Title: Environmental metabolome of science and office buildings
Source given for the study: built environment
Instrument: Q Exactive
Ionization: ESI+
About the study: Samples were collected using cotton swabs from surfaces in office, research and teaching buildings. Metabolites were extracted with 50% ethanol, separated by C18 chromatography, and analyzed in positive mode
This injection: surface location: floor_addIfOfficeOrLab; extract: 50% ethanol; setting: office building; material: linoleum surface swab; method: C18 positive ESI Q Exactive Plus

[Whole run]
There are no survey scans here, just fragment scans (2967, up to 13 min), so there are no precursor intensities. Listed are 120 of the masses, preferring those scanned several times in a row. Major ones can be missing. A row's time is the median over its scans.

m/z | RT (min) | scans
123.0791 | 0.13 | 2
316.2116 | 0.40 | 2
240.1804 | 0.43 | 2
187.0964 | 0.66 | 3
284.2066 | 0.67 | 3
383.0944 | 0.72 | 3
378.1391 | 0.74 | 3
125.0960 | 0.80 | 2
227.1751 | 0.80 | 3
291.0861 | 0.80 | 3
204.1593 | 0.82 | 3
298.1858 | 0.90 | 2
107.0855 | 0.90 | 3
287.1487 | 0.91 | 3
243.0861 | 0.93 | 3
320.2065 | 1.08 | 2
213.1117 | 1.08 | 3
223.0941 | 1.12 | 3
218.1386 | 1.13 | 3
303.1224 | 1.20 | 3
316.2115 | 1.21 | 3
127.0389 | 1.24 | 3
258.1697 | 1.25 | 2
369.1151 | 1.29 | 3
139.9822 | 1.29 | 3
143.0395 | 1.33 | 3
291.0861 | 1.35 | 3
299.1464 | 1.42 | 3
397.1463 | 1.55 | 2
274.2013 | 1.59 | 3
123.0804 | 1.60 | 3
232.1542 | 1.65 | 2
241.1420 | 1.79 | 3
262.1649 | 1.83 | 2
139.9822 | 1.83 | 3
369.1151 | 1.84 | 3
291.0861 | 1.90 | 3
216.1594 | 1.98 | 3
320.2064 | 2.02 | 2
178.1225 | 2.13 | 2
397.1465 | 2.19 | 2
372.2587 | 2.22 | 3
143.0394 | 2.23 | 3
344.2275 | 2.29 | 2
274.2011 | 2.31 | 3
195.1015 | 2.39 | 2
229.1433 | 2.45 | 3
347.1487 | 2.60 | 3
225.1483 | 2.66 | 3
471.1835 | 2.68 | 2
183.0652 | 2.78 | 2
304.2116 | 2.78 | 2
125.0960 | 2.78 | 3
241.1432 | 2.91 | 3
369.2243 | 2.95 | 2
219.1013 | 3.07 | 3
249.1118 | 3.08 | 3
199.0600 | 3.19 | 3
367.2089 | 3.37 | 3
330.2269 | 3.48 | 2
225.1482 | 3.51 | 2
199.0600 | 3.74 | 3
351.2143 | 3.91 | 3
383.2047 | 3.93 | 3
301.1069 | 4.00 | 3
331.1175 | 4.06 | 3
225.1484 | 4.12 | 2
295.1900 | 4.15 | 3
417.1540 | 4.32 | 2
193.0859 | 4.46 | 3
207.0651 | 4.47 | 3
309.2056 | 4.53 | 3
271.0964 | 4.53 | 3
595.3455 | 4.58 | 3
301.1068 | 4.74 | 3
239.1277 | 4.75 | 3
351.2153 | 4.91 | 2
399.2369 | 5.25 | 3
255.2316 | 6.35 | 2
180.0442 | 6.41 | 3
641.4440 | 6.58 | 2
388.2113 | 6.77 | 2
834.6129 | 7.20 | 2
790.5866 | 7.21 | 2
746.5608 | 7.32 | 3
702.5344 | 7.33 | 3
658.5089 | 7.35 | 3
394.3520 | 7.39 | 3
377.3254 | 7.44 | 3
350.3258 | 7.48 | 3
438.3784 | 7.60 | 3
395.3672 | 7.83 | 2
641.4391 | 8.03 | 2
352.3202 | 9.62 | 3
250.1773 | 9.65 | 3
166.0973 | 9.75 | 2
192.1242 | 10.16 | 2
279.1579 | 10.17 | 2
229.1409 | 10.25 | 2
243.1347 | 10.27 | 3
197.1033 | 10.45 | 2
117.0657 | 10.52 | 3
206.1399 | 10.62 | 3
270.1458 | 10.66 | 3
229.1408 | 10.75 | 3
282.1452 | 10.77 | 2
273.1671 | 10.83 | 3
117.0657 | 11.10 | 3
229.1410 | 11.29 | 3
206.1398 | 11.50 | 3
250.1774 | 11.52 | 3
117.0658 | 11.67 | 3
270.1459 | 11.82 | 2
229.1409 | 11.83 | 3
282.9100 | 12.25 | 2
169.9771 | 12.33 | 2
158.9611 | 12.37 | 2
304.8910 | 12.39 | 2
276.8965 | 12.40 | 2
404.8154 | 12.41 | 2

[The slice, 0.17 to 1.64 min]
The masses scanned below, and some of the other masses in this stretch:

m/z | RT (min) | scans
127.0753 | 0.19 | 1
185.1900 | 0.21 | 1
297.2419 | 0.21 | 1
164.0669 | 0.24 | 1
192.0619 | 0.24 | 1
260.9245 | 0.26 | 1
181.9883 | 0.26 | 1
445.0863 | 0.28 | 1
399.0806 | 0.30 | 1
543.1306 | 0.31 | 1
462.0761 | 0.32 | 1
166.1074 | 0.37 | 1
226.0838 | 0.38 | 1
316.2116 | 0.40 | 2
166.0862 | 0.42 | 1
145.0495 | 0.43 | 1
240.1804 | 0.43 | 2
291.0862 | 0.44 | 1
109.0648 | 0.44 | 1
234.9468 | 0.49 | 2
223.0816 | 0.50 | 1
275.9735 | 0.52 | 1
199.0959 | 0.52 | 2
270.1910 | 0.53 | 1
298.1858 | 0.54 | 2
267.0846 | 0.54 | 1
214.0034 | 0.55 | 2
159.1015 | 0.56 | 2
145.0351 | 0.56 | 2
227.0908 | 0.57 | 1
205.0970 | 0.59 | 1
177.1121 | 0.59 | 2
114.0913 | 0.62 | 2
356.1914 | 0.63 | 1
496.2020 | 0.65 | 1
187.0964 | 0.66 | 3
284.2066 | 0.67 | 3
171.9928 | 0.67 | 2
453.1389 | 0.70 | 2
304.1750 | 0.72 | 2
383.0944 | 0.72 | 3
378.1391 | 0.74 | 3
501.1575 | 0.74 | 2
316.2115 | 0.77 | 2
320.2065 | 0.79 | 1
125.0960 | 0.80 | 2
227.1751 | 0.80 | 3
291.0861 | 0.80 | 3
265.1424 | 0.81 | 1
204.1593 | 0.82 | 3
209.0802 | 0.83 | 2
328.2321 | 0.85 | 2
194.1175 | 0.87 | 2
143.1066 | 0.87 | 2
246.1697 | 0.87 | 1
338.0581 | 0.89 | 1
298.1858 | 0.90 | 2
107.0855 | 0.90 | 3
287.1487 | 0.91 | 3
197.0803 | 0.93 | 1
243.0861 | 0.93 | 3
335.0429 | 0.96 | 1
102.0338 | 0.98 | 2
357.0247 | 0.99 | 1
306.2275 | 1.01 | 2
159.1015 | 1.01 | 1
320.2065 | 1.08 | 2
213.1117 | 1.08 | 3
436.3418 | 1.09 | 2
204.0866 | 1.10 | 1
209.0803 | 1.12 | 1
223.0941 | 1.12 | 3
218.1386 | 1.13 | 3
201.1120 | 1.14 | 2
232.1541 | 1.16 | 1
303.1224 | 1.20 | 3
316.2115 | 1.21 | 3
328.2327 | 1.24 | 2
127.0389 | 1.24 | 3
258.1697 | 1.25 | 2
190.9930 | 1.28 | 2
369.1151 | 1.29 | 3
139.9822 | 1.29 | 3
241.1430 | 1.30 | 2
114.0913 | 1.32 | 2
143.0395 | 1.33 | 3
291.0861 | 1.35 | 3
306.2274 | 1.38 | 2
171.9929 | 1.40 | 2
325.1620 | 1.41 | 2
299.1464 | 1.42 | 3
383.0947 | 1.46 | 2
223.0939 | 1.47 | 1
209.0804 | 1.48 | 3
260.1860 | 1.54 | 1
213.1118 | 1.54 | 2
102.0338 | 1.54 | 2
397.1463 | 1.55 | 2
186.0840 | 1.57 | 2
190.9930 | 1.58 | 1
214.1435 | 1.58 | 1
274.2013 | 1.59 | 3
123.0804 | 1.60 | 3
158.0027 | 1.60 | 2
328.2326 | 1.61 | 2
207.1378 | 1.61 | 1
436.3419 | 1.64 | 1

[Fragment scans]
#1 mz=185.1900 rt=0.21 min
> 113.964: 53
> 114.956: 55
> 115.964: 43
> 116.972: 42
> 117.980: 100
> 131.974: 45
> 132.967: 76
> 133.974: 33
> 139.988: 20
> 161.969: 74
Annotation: Likely inorganic or metal-containing ion.

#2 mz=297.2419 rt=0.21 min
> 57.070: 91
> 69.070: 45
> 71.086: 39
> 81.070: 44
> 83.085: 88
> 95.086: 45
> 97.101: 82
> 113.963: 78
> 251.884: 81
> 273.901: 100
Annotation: The ion is C18H33O3+.

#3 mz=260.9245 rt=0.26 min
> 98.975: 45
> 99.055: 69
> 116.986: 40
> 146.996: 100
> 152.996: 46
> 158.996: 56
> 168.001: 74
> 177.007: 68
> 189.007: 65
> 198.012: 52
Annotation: No confident match or formula.

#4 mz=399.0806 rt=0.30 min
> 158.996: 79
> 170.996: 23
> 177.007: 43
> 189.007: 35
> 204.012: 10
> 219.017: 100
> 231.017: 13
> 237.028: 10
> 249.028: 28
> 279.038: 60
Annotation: Likely metal adduct ion.

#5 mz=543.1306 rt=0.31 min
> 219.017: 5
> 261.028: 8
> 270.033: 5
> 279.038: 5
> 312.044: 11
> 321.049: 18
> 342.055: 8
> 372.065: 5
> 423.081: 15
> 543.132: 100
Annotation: No annotation.

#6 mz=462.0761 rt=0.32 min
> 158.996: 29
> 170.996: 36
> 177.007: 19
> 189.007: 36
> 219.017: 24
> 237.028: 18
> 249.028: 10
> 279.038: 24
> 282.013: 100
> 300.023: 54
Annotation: Neutral losses: C6H10O5 to 300.023, C6H12O6 to 282.013.

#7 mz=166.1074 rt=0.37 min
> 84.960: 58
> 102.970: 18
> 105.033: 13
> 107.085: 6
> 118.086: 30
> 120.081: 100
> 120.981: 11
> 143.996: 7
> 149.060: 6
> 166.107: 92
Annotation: Best ion formula, uncertain: C6H16NO4+. This ion alone may not settle the call. Much of the strong signal is not assigned to this ion.

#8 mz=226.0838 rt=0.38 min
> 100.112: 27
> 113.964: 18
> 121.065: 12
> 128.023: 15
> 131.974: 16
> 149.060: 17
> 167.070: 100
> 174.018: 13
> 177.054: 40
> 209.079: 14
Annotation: Ranked ion formulas (unconfirmed): C7H17NO5P+, score 0.22. Small ions: 121.065 C8H9O+, 100.112 C6H14N+.

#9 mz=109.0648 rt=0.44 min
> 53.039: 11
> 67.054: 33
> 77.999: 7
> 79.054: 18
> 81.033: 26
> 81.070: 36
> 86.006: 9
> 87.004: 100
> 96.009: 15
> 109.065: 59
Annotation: Ion C7H9O+, likely [M+H]+ of C7H8O; structure open. This scan alone may not settle the call.
Assigned peaks: 53.039 = C4H5+ loss of C3H4O | 67.054 = C5H7+ loss of C2H2O | 79.054 = C6H7+ loss of CH2O | 81.033 = C5H5O+ loss of C2H4 | 81.070 = C6H9+ loss of CO | 109.065 = C7H9O+ (precursor)

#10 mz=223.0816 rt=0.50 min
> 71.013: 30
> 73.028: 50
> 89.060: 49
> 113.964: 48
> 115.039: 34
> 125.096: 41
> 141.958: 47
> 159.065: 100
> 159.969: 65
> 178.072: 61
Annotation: Ion C8H15O7+, likely [M+H]+ of C8H14O7; structure open.

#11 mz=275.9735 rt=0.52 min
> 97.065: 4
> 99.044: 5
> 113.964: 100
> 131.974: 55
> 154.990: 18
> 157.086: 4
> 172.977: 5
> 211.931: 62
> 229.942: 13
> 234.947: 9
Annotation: Likely inorganic or metal-containing ion.

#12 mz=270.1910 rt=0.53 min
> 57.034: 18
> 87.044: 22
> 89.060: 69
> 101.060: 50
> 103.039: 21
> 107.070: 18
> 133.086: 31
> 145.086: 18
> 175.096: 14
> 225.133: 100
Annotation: Best ion formula, uncertain: C11H28NO6+. The call may need more than this one scan.
Possible structures for C11H24O6 [M+NH4]+ (probability): 2,5,8,11,14-Pentaoxahexadecan-16-ol, COCCOCCOCCOCCOCCO: 0.38 | not listed: 0.62
Assigned peaks: 57.034 = C3H5O+ | 87.044 = C4H7O2+ | 89.060 = C4H9O2+ | 101.060 = C5H9O2+ | 103.039 = C4H7O3+ | 107.070 = C4H11O3+ | 133.086 = C6H13O3+ | 145.086 = C7H13O3+ | 175.096 = C8H15O4+ | 225.133 = C9H21O6+ loss of C2H7N

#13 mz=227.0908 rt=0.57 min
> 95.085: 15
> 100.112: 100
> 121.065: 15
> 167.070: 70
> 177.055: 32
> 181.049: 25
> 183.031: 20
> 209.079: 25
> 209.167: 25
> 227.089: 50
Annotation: Neutral losses: C2H6O to 181.049, C2H4O2 to 167.070. Small ions: 121.065 C8H9O+, 95.085 C7H11+.

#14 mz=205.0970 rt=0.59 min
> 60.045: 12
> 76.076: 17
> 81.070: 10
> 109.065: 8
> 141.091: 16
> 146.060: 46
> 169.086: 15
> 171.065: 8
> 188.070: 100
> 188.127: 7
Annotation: Likely Tryptophan, NC(Cc1c[nH]c2ccccc12)C(=O)O (C11H12N2O2, [M+H]+).
Possible structures for C11H12N2O2 [M+H]+ (probability): Tryptophan, NC(Cc1c[nH]c2ccccc12)C(=O)O: 0.78 | 2-(1H-indol-3-ylmethylamino)acetic acid, O=C(O)CNCc1c[nH]c2ccccc12: 0.17 | not listed: 0.05
Assigned peaks: 60.045 = C2H6NO+ | 81.070 = C6H9+ | 109.065 = C7H9O+ loss of C4H4N2O | 146.060 = C9H8NO+ loss of C2H5NO | 188.070 = C11H10NO2+ loss of NH3

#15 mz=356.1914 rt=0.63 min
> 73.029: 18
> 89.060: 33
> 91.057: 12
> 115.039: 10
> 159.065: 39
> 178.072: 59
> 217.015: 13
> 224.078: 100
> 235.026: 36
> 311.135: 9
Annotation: Best ion formula, uncertain: C14H30NO9+. This scan alone may not settle the call.

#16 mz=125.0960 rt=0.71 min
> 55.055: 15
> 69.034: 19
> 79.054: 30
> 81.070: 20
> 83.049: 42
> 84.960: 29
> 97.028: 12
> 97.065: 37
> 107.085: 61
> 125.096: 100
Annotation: The ion is C8H13O+. Possibly formed in the source.
Assigned peaks: 55.055 = C4H7+ loss of C4H6O | 69.034 = C4H5O+ loss of C4H8 | 79.054 = C6H7+ loss of C2H6O | 81.070 = C6H9+ loss of C2H4O | 83.049 = C5H7O+ loss of C3H6 | 97.065 = C6H9O+ loss of C2H4 | 107.085 = C8H11+ loss of H2O

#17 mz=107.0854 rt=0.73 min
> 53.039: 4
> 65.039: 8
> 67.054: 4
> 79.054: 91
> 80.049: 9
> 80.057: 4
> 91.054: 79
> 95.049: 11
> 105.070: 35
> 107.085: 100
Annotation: The ion is C8H11+.
Assigned peaks: 53.039 = C4H5+ loss of C4H6 | 65.039 = C5H5+ loss of C3H6 | 67.054 = C5H7+ loss of C3H4 | 79.054 = C6H7+ loss of C2H4 | 91.054 = C7H7+ loss of CH4 | 107.085 = C8H11+ (precursor)

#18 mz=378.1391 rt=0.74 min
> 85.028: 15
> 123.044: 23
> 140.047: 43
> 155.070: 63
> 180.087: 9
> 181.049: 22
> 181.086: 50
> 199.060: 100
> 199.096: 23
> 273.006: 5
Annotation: Glucosyringic acid, COc1cc(C(=O)O)cc(OC)c1OC1OC(CO)C(O)C(O)C1O or a close isomer (C15H20O10, [M+NH4]+). Class: Tannins.
Possible structures for C15H20O10 [M+NH4]+ (probability): Glucosyringic acid, COc1cc(C(=O)O)cc(OC)c1OC1OC(CO)C(O)C(O)C1O: 0.35 | Benzoic acid + 1O, 2MeO, O-Hex, COc1cc(C(=O)OC2OC(CO)C(O)C(O)C2O)cc(OC)c1O: 0.18 | not listed: 0.47
Assigned peaks: 85.028 = C4H5O2+ | 123.044 = C7H7O2+ | 140.047 = C7H8O3+• | 155.070 = C8H11O3+ | 180.087 = C6H14NO5+ | 181.049 = C9H9O4+ | 181.086 = C10H13O3+ | 199.060 = C9H11O5+ | 199.096 = C10H15O4+

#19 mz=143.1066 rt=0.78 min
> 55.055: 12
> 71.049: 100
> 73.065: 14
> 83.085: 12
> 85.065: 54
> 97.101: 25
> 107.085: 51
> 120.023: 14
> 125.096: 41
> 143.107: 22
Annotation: The ion is C8H15O2+.
Assigned peaks: 55.055 = C4H7+ loss of C4H8O2 | 71.049 = C4H7O+ loss of C4H8O | 73.065 = C4H9O+ loss of C4H6O | 83.085 = C6H11+ loss of C2H4O2 | 85.065 = C5H9O+ loss of C3H6O | 97.101 = C7H13+ loss of CH2O2 | 107.085 = C8H11+ loss of 2 H2O | 143.107 = C8H15O2+ (precursor)

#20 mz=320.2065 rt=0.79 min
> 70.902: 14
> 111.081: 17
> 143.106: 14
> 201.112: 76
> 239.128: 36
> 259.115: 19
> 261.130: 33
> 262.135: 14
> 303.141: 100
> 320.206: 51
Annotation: Best ion formula, uncertain: C15H30NO6+. This scan alone may not settle the call.

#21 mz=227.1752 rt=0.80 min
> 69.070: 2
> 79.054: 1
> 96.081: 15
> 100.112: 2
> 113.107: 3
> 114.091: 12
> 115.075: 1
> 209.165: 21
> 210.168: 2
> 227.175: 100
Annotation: The ion is C12H23N2O2+.
Assigned peaks: 69.070 = C5H9+ | 79.054 = C6H7+ | 96.081 = C6H10N+ | 100.112 = C6H14N+ | 113.107 = C6H13N2+ | 114.091 = C6H12NO+ | 209.165 = C12H21N2O+ loss of H2O | 227.175 = C12H23N2O2+ (precursor)

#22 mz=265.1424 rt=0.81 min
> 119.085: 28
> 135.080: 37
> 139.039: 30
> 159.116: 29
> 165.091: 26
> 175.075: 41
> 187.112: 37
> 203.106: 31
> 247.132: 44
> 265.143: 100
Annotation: Ion C15H21O4+, likely [M+H]+ of C15H20O4; structure open.
Assigned peaks: 119.085 = C9H11+ | 135.080 = C9H11O+ | 139.039 = C7H7O3+ | 159.116 = C12H15+ | 165.091 = C10H13O2+ | 175.075 = C11H11O2+ loss of C4H10O2 | 187.112 = C13H15O+ loss of C2H6O3 | 203.106 = C13H15O2+ loss of C2H6O2 | 247.132 = C15H19O3+ loss of H2O | 265.143 = C15H21O4+ (precursor)

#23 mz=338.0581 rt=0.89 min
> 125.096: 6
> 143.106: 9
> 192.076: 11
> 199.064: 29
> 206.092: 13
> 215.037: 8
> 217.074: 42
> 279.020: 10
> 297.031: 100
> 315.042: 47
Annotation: Unknown.

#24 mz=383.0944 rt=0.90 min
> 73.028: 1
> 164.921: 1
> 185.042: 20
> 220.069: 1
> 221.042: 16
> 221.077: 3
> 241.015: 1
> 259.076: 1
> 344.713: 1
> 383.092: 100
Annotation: Elutes with scan 18, and together they fit one molecule, C15H20O10, as [M+NH4]+ there and [M+Na]+ here. So this ion is probably C15H20NaO10+.
Possible structures for C15H20O10 [M+Na]+ (probability): Benzoic acid + 1O, 2MeO, O-Hex, COc1cc(C(=O)OC2OC(CO)C(O)C(O)C2O)cc(OC)c1O: 0.04 | Glucosyringic acid, COc1cc(C(=O)O)cc(OC)c1OC1OC(CO)C(O)C(O)C1O: 0.04 | COc1cc(C(=O)OC2OC(CO)C(O)C(O)C2O)cc(O)c1OC: 0.03 | not listed: 0.89
Assigned peaks: 185.042 = C6H10NaO5+ | 221.042 = C9H10NaO5+ | 383.092 = C15H20NaO10+ (precursor)

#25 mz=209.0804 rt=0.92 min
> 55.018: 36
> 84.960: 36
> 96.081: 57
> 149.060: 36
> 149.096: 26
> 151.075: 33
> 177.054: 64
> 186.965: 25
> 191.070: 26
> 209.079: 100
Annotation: The ion is C11H13O4+.
Possible structures (probability): Genipin, COC(=O)C1=COC(O)C2C(CO)=CCC12 as [M+H-H2O]+: 0.26 | COC(=O)C1=COC2OCC3=CCC1C32 as [M+H]+: 0.11 | not listed: 0.63
Assigned peaks: 55.018 = C3H3O+ | 149.060 = C9H9O2+ loss of C2H4O2 | 151.075 = C9H11O2+ loss of C2H2O2 | 177.054 = C10H9O3+ loss of CH4O | 191.070 = C11H11O3+ loss of H2O | 209.079 = C11H13O4+ (precursor)

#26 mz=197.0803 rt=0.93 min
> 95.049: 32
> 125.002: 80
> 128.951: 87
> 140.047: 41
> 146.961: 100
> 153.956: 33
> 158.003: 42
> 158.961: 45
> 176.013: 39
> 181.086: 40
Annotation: Ion C10H13O4+, likely [M+H]+ of C10H12O4; structure open. Much of the strong signal is not assigned to this ion.

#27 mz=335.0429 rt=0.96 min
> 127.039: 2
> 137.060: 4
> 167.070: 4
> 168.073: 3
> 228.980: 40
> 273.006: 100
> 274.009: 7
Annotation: Ion C12H15O9S+, likely [M+H]+ of C12H14O9S; structure open.
Possible structures for C12H14O9S [M+H]+ (probability): 3,5-bis(2-hydroxyethoxycarbonyl)benzenesulfonic acid, O=C(OCCO)c1cc(C(=O)OCCO)cc(S(=O)(=O)O)c1: 0.44 | 3-[2-(2-hydroxyethoxy)ethoxycarbonyl]-5-sulfobenzoic acid, O=C(O)c1cc(C(=O)OCCOCCO)cc(S(=O)(=O)O)c1: 0.08 | not listed: 0.48
Assigned peaks: 228.980 = C8H5O6S+ | 273.006 = C10H9O7S+ loss of C2H6O2

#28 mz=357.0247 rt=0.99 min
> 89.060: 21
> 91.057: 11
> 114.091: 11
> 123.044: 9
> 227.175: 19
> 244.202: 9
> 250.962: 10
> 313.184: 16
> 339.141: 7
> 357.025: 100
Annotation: Appears at about the same time as scan 27, and together they fit one molecule, C12H14O9S, as [M+H]+ there and [M+Na]+ here. From this scan alone: Small ions: 123.044 C7H7O2+, 114.091 C6H12NO+, 89.060 C4H9O2+. Commonly read as 89.060 (polyethylene glycol unit), though other structures fit.

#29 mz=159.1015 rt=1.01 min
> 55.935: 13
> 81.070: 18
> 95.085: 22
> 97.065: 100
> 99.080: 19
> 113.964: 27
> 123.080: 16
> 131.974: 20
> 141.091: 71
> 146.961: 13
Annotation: Ion C8H15O3+, likely [M+H]+ of C8H14O3; structure open. This scan alone may not settle the call.
Assigned peaks: 81.070 = C6H9+ loss of C2H6O3 | 95.085 = C7H11+ loss of CH2O2 + H2O | 97.065 = C6H9O+ loss of C2H6O2 | 99.080 = C6H11O+ loss of C2H4O2 | 123.080 = C8H11O+ loss of 2 H2O | 141.091 = C8H13O2+ loss of H2O

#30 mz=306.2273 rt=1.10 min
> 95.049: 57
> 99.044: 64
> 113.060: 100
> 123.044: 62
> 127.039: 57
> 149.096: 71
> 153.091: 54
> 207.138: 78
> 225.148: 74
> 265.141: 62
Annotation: Best ion formula, uncertain: C15H32NO5+. The call may need more than this one scan.
Assigned peaks: 95.049 = C6H7O+ | 99.044 = C5H7O2+ | 113.060 = C6H9O2+ | 123.044 = C7H7O2+ | 127.039 = C6H7O3+ | 149.096 = C10H13O+ | 153.091 = C9H13O2+ | 207.138 = C13H19O2+ | 225.148 = C13H21O3+

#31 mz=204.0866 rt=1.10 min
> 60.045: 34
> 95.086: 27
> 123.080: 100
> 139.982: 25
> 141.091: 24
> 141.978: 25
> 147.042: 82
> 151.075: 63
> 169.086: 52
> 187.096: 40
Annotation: The ion is C8H14NO5+. This scan alone may not settle the call. Much of the strong signal is not assigned to this ion.

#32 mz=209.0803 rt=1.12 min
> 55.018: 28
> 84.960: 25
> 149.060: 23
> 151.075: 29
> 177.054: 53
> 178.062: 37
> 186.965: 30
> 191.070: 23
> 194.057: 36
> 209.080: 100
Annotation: The ion is C11H13O4+. This scan alone may not settle the call.
Assigned peaks: 55.018 = C3H3O+ | 149.060 = C9H9O2+ loss of C2H4O2 | 151.075 = C9H11O2+ loss of C2H2O2 | 177.054 = C10H9O3+ loss of CH4O | 178.062 = C10H10O3+• | 191.070 = C11H11O3+ loss of H2O | 194.057 = C10H10O4+• | 209.080 = C11H13O4+ (precursor)

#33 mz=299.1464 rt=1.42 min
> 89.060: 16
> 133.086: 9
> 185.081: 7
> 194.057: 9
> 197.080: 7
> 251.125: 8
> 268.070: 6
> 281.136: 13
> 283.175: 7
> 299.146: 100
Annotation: Ion C13H24NaO6+, likely [M+Na]+ of C13H24O6; structure open. This scan alone may not settle the call.
Assigned peaks: 89.060 = C4H9O2+ | 133.086 = C6H13O3+ | 185.081 = C9H13O4+ | 197.080 = C10H13O4+ | 251.125 = C12H20NaO4+ loss of CH4O2 | 281.136 = C13H22NaO5+ loss of H2O | 299.146 = C13H24NaO6+ (precursor)

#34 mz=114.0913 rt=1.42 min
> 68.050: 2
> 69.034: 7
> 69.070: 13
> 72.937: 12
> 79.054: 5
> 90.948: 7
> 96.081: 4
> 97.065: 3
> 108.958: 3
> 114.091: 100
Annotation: Ion C6H12NO+, likely [M+H]+ of C6H11NO; structure open.
Possible structures for C6H11NO [M+H]+ (probability): Caprolactam, OC1=NCCCCC1: 0.25 | 3-iminohexan-2-one, CCCC(=N)C(C)=O: 0.05 | not listed: 0.70
Assigned peaks: 68.050 = C4H6N+ loss of C2H6O | 69.034 = C4H5O+ loss of C2H7N | 69.070 = C5H9+ loss of CH3NO | 79.054 = C6H7+ loss of H2O + NH3 | 96.081 = C6H10N+ loss of H2O | 97.065 = C6H9O+ loss of NH3 | 114.091 = C6H12NO+ (precursor)

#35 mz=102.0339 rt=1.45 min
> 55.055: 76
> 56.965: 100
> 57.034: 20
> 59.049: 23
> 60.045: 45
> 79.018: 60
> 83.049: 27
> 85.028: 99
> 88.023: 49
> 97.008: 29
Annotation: No confident match or formula.

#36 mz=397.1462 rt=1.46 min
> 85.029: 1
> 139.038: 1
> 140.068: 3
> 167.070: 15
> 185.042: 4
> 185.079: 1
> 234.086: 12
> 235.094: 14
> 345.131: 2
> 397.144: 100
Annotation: Tentatively Dihydrosyringin, COc1cc(CCCO)cc(OC)c1OC1OC(CO)C(O)C(O)C1O or a related isomer (C17H26O9, [M+Na]+).
Possible structures for C17H26O9 [M+Na]+ (probability): Dihydrosyringin, COc1cc(CCCO)cc(OC)c1OC1OC(CO)C(O)C(O)C1O: 0.41 | not listed: 0.59
Assigned peaks: 85.029 = C4H5O2+ | 139.038 = C7H7O3+ | 167.070 = C9H11O3+ | 185.042 = C6H10NaO5+ | 185.079 = C7H14NaO4+ | 234.086 = C11H15NaO4+• | 235.094 = C11H16NaO4+ | 397.144 = C17H26NaO9+ (precursor)

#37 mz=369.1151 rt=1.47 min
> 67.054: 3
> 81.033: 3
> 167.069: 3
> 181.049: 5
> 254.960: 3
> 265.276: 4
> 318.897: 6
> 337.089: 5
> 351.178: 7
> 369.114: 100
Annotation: Best ion formula, uncertain: C15H22NaO9+.

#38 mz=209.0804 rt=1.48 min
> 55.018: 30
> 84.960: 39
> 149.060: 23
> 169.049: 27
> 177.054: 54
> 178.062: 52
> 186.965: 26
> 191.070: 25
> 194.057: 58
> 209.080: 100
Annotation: The ion is C11H13O4+. This scan alone may not settle the call.
Assigned peaks: 55.018 = C3H3O+ | 149.060 = C9H9O2+ loss of C2H4O2 | 169.049 = C8H9O4+ loss of C3H4 | 177.054 = C10H9O3+ loss of CH4O | 178.062 = C10H10O3+• | 191.070 = C11H11O3+ loss of H2O | 194.057 = C10H10O4+• | 209.080 = C11H13O4+ (precursor)

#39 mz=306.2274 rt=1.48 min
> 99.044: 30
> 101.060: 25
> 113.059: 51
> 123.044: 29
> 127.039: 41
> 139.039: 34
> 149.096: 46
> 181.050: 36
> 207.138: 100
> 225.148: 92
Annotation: Best ion formula, uncertain: C15H32NO5+. The call may need more than this one scan.
Assigned peaks: 99.044 = C5H7O2+ | 101.060 = C5H9O2+ | 113.059 = C6H9O2+ | 123.044 = C7H7O2+ | 127.039 = C6H7O3+ | 139.039 = C7H7O3+ | 149.096 = C10H13O+ | 207.138 = C13H19O2+ | 225.148 = C13H21O3+

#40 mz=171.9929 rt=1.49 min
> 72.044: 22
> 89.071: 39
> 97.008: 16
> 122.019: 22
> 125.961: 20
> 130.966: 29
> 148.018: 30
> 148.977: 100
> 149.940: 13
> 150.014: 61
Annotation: Reads as iron adduct ion (FeC4H8N2O2+). This scan alone may not settle the call.

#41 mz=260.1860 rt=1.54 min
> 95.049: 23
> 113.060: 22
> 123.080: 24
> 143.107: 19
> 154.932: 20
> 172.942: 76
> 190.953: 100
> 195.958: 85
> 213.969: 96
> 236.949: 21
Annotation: Best ion formula, uncertain: C13H26NO4+. Much of the strong signal is not assigned to this ion.

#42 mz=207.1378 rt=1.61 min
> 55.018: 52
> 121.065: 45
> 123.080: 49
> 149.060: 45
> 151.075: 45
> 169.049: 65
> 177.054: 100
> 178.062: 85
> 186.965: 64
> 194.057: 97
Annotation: The ion is C13H19O2+. This scan alone may not settle the call.
Assigned peaks: 55.018 = C3H3O+ | 121.065 = C8H9O+ loss of C5H10O | 123.080 = C8H11O+ loss of C5H8O | 149.060 = C9H9O2+ loss of C4H10 | 151.075 = C9H11O2+ loss of C4H8

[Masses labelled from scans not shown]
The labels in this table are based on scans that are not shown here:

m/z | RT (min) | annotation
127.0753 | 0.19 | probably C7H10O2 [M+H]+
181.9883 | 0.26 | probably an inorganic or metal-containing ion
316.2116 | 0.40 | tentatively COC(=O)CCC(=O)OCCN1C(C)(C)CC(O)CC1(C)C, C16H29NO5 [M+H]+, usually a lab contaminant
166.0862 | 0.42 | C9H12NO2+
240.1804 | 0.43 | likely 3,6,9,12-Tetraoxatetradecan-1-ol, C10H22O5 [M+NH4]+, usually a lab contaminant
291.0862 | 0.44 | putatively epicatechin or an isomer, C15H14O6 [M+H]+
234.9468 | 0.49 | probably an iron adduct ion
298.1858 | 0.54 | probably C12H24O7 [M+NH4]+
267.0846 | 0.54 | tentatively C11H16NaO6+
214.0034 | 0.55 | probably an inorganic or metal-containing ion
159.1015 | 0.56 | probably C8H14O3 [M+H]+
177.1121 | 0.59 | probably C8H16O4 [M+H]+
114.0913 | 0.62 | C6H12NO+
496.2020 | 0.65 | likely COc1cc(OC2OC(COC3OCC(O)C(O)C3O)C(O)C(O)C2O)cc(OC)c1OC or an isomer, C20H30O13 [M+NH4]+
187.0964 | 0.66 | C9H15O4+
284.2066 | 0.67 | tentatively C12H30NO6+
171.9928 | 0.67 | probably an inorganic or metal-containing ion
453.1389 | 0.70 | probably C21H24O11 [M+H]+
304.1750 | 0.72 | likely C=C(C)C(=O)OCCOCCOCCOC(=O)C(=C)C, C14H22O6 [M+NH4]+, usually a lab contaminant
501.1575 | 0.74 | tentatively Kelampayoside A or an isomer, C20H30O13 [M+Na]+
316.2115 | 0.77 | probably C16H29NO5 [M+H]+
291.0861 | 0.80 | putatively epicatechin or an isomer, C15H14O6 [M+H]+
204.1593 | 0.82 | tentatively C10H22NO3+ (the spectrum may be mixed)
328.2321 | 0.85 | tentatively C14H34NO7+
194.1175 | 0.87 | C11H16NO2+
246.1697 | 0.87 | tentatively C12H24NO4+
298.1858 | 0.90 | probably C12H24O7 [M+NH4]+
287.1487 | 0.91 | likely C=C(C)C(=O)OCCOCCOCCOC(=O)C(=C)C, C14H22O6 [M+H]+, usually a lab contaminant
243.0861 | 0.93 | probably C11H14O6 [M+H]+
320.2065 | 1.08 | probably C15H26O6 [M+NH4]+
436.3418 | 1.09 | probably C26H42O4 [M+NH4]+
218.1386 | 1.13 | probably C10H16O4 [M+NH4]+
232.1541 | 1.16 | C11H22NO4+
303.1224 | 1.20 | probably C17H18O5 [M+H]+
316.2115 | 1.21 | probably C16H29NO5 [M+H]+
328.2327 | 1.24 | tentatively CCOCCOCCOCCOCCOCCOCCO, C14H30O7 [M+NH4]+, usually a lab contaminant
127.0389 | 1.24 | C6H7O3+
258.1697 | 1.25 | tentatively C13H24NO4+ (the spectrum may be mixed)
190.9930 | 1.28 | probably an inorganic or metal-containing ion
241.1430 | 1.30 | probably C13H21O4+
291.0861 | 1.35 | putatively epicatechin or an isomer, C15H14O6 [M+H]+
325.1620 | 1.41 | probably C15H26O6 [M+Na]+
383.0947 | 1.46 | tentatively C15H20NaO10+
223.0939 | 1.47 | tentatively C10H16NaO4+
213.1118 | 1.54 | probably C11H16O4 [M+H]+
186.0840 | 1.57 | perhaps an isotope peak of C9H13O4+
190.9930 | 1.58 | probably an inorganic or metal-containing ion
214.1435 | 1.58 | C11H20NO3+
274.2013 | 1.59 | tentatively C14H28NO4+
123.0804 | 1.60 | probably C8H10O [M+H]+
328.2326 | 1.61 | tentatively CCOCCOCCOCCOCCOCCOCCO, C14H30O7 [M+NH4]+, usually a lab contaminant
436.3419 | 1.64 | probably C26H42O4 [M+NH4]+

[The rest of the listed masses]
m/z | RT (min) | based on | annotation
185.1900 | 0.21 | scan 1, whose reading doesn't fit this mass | unlabelled
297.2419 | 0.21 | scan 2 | probably C18H33O3+
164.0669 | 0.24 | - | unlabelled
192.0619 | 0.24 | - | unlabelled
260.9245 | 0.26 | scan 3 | unlabelled
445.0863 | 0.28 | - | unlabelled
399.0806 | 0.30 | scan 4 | probably a metal adduct ion
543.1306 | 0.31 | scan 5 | unlabelled
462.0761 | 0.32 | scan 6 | unlabelled
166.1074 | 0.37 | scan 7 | tentatively C6H16NO4+ (the spectrum may be mixed)
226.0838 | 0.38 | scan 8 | unlabelled
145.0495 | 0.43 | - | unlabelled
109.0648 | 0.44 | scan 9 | probably C7H8O [M+H]+
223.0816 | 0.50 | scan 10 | probably C8H14O7 [M+H]+
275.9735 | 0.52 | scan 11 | probably an inorganic or metal-containing ion
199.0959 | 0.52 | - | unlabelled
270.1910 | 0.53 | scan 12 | tentatively C11H28NO6+
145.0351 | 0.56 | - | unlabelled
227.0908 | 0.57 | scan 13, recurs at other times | unlabelled (perhaps background, or a peak's tail)
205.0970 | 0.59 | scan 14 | likely Tryptophan, C11H12N2O2 [M+H]+
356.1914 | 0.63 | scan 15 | tentatively C14H30NO9+
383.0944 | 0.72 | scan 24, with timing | probably [M+Na]+ of the molecule that gives 378.1391 (Glucosyringic acid or an isomer)
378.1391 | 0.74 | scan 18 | Glucosyringic acid or an isomer, C15H20O10 [M+NH4]+
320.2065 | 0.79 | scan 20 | tentatively C15H30NO6+
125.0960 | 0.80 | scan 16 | C8H13O+
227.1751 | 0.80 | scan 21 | C12H23N2O2+
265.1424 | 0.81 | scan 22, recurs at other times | probably C15H20O4 [M+H]+ (perhaps background, or a peak's tail)
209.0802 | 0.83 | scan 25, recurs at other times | C11H13O4+ (perhaps background, or a peak's tail)
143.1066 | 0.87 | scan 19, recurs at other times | C8H15O2+ (perhaps background, or a peak's tail)
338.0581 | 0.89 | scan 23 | unlabelled
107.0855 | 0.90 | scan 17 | C8H11+
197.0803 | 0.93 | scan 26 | probably C10H12O4 [M+H]+ (the spectrum may be mixed)
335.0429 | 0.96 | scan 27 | probably C12H14O9S [M+H]+
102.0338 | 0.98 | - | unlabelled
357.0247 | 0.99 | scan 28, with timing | probably [M+Na]+ of the molecule that gives 335.0429 (C12H14O9S)
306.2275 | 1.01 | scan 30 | tentatively C15H32NO5+
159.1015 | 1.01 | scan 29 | probably C8H14O3 [M+H]+
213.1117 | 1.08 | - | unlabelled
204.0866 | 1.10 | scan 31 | probably C8H14NO5+ (the spectrum may be mixed)
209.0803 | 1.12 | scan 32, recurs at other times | probably C11H13O4+ (perhaps background, or a peak's tail)
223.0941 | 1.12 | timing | probably [M+Na]+ of the molecule that gives 218.1386 (C10H16O4)
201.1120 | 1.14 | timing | probably [M+H]+ of the molecule that gives 218.1386 (C10H16O4)
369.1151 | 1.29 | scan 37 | tentatively C15H22NaO9+
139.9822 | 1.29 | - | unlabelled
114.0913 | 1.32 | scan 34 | probably C6H11NO [M+H]+
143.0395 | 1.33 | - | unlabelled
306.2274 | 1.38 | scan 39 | tentatively C15H32NO5+
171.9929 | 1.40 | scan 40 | probably an iron adduct ion
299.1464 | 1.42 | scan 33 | probably C13H24O6 [M+Na]+
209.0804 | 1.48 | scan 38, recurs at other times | probably C11H13O4+ (perhaps background, or a peak's tail)
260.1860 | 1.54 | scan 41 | tentatively C13H26NO4+ (the spectrum may be mixed)
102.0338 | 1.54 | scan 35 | unlabelled
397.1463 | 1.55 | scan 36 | tentatively Dihydrosyringin or an isomer, C17H26O9 [M+Na]+
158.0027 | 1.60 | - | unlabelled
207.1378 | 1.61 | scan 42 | probably C13H19O2+

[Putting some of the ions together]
- At 0.74 min, 2 masses probably come from one molecule, Glucosyringic acid or an isomer (C15H20O10): 378.1391 [M+NH4]+ and 383.0944 [M+Na]+.
- At 0.96 min, 2 masses probably come from one molecule, C12H14O9S: 335.0429 [M+H]+ and 357.0247 [M+Na]+.
- At 1.13 min, 3 masses probably come from one molecule, C10H16O4: 218.1386 [M+NH4]+, 201.1120 [M+H]+ and 223.0941 [M+Na]+.